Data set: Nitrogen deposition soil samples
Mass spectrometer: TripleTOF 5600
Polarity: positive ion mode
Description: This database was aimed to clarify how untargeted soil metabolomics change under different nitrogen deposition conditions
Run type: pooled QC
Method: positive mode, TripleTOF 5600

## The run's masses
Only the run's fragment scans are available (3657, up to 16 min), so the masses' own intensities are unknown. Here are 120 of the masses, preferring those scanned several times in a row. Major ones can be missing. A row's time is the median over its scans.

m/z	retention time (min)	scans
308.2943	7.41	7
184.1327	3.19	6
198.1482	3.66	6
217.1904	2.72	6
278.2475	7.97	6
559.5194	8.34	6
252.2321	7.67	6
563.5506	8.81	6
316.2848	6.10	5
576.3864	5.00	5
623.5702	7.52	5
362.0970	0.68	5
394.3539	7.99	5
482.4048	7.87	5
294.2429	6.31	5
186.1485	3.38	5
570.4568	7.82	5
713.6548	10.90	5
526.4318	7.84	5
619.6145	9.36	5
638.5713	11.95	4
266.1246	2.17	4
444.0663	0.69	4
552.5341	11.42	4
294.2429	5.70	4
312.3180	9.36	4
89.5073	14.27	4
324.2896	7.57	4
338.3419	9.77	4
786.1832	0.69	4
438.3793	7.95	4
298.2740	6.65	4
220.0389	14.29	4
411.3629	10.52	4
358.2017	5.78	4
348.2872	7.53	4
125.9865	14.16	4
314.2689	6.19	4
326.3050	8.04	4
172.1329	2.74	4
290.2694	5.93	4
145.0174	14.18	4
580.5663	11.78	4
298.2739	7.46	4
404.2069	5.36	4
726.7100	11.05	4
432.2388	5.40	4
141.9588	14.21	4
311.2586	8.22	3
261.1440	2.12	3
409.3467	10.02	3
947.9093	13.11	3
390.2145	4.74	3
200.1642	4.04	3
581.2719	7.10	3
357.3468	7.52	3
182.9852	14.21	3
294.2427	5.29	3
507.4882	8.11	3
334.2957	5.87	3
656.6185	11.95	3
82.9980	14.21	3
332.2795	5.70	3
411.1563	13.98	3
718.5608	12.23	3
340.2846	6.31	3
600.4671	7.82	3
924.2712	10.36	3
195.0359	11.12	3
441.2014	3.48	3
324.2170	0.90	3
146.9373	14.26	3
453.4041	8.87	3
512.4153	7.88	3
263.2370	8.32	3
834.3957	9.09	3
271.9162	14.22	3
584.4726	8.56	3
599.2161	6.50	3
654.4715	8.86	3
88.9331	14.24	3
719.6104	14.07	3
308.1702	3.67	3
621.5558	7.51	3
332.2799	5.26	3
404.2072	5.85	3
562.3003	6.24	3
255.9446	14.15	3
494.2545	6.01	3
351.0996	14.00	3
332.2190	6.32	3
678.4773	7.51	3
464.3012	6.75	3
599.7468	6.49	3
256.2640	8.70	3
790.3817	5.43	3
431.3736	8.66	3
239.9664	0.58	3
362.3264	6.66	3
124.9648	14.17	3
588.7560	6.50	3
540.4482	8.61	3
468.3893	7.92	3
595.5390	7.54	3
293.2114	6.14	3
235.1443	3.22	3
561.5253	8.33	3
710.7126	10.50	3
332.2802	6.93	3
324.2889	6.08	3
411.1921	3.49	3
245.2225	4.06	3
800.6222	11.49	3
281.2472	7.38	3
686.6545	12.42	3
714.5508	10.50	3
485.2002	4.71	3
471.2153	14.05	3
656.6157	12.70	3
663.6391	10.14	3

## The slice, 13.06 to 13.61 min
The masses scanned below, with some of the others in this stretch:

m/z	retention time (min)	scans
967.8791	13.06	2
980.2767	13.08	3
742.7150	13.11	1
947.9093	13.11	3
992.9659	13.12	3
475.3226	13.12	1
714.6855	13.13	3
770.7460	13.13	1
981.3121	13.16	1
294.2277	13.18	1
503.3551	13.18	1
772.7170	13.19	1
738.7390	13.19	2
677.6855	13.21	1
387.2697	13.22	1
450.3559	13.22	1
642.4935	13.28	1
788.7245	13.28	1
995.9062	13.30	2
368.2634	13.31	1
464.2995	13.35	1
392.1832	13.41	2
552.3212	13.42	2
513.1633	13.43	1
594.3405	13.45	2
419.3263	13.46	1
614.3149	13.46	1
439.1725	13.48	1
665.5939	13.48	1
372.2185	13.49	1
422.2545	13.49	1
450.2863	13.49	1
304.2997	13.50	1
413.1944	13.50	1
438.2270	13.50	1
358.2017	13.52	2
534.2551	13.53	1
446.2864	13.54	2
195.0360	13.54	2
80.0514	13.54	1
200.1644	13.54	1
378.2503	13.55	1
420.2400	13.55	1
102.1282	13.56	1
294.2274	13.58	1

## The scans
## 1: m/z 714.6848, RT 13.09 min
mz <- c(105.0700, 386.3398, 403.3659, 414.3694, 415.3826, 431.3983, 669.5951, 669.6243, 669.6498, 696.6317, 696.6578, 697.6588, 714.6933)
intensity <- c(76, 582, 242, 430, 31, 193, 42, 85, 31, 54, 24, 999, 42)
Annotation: Ion C46H88N3O2+, likely [M+NH4]+ of C46H84N2O2; structure open. Estimated probability 0.74.
Peak assignments: 105.0700 C8H9+; 386.3398 C26H44NO+; 403.3659 C26H47N2O+; 431.3983 C28H51N2O+; 697.6588 C46H85N2O2+ (loss of NH3); 714.6933 precursor
Chance of each structure for C46H84N2O2 [M+NH4]+: CCCCCCCCCCCCCCCCCCCC(=O)NCc1cccc(CNC(=O)CCCCCCCCCCCCCCCCC)c1 (in silico): 16%; something else: 84%

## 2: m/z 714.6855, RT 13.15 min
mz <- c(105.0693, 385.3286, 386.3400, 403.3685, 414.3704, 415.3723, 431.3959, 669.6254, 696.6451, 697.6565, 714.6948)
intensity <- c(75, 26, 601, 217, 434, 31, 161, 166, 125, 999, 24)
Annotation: Ion C46H88N3O2+, likely [M+NH4]+ of C46H84N2O2; structure open. Estimated probability 0.74.
Peak assignments: 105.0693 C8H9+; 386.3400 C26H44NO+; 403.3685 C26H47N2O+; 414.3704 C28H48NO+; 669.6254 C44H81N2O2+ (loss of C2H7N); 697.6565 C46H85N2O2+ (loss of NH3); 714.6948 precursor
Chance of each structure for C46H84N2O2 [M+NH4]+: CCCCCCCCCCCCCCCCCCCC(=O)NCc1cccc(CNC(=O)CCCCCCCCCCCCCCCCC)c1 (in silico): 16%; something else: 84%

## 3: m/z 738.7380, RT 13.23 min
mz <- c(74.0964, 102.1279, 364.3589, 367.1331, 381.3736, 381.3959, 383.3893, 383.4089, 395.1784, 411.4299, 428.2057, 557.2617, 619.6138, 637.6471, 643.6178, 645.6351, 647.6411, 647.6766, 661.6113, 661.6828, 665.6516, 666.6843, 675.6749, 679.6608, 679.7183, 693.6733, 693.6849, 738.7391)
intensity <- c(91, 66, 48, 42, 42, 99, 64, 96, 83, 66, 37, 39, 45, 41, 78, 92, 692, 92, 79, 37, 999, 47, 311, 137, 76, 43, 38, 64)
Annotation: Fragments with one fitting formula: 102.1279 C6H16N+, 74.0964 C4H12N+.

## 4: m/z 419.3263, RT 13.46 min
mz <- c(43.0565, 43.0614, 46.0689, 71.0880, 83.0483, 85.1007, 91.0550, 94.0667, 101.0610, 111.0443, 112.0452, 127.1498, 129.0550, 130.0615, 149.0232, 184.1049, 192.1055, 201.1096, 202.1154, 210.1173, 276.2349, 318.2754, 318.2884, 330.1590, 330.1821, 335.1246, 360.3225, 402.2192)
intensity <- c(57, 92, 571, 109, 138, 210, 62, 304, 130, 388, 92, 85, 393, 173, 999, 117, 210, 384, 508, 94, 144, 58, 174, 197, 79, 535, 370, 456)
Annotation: Fragments with one fitting formula: 91.0550 C7H7+, 85.1007 C6H13+.

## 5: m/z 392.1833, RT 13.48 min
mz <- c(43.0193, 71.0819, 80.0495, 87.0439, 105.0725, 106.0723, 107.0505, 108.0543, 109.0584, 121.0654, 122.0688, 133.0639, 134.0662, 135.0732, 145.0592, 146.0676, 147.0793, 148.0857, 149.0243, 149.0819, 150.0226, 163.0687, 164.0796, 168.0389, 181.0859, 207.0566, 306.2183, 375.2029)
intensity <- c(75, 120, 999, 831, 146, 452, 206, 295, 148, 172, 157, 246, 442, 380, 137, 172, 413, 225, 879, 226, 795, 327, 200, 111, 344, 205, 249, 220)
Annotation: Fragments with one fitting formula: 121.0654 C8H9O+, 87.0439 C4H7O2+, 80.0495 C5H6N+.

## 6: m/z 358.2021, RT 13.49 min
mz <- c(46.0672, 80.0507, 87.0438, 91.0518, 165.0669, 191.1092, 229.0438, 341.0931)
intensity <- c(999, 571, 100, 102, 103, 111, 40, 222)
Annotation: Best ion formula, uncertain: C21H28NO4+.

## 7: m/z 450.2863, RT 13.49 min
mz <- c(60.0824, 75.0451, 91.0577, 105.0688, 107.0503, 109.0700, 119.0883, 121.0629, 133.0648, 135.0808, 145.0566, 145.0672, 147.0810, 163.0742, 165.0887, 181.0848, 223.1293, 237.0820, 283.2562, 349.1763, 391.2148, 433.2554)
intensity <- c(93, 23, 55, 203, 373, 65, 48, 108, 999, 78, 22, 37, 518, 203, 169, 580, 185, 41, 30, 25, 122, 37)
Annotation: Precursor loses C3H9N to 391.2148. Fragments with one fitting formula: 107.0503 C7H7O+.

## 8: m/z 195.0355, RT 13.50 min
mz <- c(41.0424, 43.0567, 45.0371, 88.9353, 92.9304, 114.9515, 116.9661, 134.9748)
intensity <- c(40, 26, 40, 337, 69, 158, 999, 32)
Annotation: Likely inorganic or metal-containing ion. Estimated probability 0.80.

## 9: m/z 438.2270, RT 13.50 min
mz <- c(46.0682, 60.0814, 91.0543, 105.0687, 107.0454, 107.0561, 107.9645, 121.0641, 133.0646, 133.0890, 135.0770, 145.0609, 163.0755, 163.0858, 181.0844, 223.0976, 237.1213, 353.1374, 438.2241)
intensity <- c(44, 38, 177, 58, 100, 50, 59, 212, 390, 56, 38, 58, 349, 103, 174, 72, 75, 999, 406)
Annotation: Best ion formula, uncertain: C26H32NO5+. Estimated probability 0.68.
Peak assignments: 91.0543 C7H7+; 121.0641 C8H9O+; 133.0646 C9H9O+; 163.0755 C10H11O2+; 223.0976 C12H15O4+; 353.1374 C21H21O5+ (loss of C5H11N); 438.2241 precursor

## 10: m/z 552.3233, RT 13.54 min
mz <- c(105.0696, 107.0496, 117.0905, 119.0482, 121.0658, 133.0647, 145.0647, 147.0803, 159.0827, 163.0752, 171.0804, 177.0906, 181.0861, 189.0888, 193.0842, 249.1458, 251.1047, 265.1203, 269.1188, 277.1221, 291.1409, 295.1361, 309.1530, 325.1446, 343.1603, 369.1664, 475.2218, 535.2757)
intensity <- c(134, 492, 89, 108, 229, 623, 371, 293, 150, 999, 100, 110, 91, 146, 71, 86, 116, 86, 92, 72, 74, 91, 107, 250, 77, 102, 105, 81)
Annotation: Fragments with one fitting formula: 121.0658 C8H9O+, 107.0496 C7H7O+, 105.0696 C8H9+.

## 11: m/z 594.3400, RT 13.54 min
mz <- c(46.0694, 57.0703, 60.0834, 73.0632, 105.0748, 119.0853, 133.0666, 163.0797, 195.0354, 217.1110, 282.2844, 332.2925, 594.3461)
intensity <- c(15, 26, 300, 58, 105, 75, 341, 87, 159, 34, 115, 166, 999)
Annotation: Fragments with one fitting formula: 119.0853 C9H11+, 57.0703 C4H9+.

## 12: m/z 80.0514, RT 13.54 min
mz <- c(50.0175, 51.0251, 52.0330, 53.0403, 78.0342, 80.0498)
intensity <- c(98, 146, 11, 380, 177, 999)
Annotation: Composition C5H6N+; not identified further.

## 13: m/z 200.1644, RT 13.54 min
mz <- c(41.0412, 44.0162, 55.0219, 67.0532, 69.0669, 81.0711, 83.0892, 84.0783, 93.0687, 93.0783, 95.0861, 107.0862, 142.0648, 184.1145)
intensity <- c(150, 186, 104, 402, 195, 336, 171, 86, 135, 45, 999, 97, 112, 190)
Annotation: Best ion formula, uncertain: C11H22NO2+. This spectrum alone may not be enough to confirm it.

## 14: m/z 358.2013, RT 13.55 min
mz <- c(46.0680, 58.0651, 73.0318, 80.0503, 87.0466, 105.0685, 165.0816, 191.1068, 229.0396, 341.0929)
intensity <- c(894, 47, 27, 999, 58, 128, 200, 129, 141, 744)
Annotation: Best ion formula, uncertain: C21H28NO4+. Some main peaks are unassigned, so the spectrum may be mixed.

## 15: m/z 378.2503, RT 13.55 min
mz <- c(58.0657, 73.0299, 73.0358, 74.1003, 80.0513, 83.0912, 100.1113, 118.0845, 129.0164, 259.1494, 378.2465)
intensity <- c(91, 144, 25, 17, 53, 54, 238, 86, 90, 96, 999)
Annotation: Fragments with one fitting formula: 100.1113 C6H14N+, 58.0657 C3H8N+.

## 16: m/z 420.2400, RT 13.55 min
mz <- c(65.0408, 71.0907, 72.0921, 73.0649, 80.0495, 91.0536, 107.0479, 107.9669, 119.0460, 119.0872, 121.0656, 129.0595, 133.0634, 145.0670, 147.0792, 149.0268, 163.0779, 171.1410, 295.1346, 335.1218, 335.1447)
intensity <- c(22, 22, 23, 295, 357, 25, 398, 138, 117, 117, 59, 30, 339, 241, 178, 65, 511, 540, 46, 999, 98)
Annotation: Fragments with one fitting formula: 121.0656 C8H9O+, 80.0495 C5H6N+.

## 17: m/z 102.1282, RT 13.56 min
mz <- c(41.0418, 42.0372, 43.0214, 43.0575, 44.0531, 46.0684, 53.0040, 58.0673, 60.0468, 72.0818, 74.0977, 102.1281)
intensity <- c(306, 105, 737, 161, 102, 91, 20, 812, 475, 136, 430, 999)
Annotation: Best ion formula, uncertain: C6H16N+. This spectrum alone may not be enough to confirm it. Some main peaks are unassigned, so the spectrum may be mixed.

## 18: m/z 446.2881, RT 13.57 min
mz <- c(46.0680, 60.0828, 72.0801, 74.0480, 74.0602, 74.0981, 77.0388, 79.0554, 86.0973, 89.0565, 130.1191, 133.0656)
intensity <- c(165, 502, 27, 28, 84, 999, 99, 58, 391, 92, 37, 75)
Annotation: Fragments with one fitting formula: 86.0973 C5H12N+, 79.0554 C6H7+, 77.0388 C6H5+, 74.0602 C3H8NO+. Often a marker: 86.0973 (leucine or isoleucine immonium); isomers are possible.

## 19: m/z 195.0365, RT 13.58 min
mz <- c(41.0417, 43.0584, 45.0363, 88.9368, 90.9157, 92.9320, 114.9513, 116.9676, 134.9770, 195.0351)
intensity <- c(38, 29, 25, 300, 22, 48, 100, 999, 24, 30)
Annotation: Likely inorganic or metal-containing ion. Estimated probability 0.80.

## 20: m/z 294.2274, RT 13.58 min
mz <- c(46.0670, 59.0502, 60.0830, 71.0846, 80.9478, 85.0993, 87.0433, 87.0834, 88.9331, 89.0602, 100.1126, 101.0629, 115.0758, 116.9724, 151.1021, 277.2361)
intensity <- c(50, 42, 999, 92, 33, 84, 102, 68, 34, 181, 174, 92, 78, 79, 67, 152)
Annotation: Best ion formula, uncertain: C14H32NO5+. This spectrum alone may not be enough to confirm it. Some main peaks are unassigned, so the spectrum may be mixed.

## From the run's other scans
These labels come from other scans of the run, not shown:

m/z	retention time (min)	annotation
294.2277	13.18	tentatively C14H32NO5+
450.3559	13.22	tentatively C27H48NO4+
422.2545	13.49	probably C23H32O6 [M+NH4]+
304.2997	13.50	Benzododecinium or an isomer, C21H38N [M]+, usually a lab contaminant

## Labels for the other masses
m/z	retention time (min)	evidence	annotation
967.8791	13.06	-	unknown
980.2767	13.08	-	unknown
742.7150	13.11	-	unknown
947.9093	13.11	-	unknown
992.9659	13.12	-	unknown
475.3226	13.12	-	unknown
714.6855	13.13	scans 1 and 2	probably C46H84N2O2 [M+NH4]+
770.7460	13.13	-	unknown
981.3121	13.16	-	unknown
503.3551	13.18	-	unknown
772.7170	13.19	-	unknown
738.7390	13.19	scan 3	unknown
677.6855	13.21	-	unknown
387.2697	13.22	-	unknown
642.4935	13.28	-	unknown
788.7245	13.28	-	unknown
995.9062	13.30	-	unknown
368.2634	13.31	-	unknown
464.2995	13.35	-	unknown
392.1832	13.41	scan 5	unknown
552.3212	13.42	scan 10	unknown
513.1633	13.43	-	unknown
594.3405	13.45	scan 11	unknown
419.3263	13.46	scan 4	unknown
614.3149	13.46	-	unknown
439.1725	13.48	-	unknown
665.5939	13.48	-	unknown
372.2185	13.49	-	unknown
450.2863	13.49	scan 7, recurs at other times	unknown (perhaps background, or a peak's tail)
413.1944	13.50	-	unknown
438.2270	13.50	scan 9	tentatively C26H32NO5+
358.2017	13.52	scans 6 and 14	tentatively C21H28NO4+
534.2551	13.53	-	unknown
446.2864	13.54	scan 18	unknown
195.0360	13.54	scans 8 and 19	probably an inorganic or metal-containing ion
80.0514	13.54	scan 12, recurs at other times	probably C5H6N+ (perhaps background, or a peak's tail)
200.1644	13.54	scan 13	tentatively C11H22NO2+
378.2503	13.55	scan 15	unknown
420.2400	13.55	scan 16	unknown
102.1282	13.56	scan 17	tentatively C6H16N+ (the spectrum may be mixed)
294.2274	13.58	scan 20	tentatively C14H32NO5+ (the spectrum may be mixed)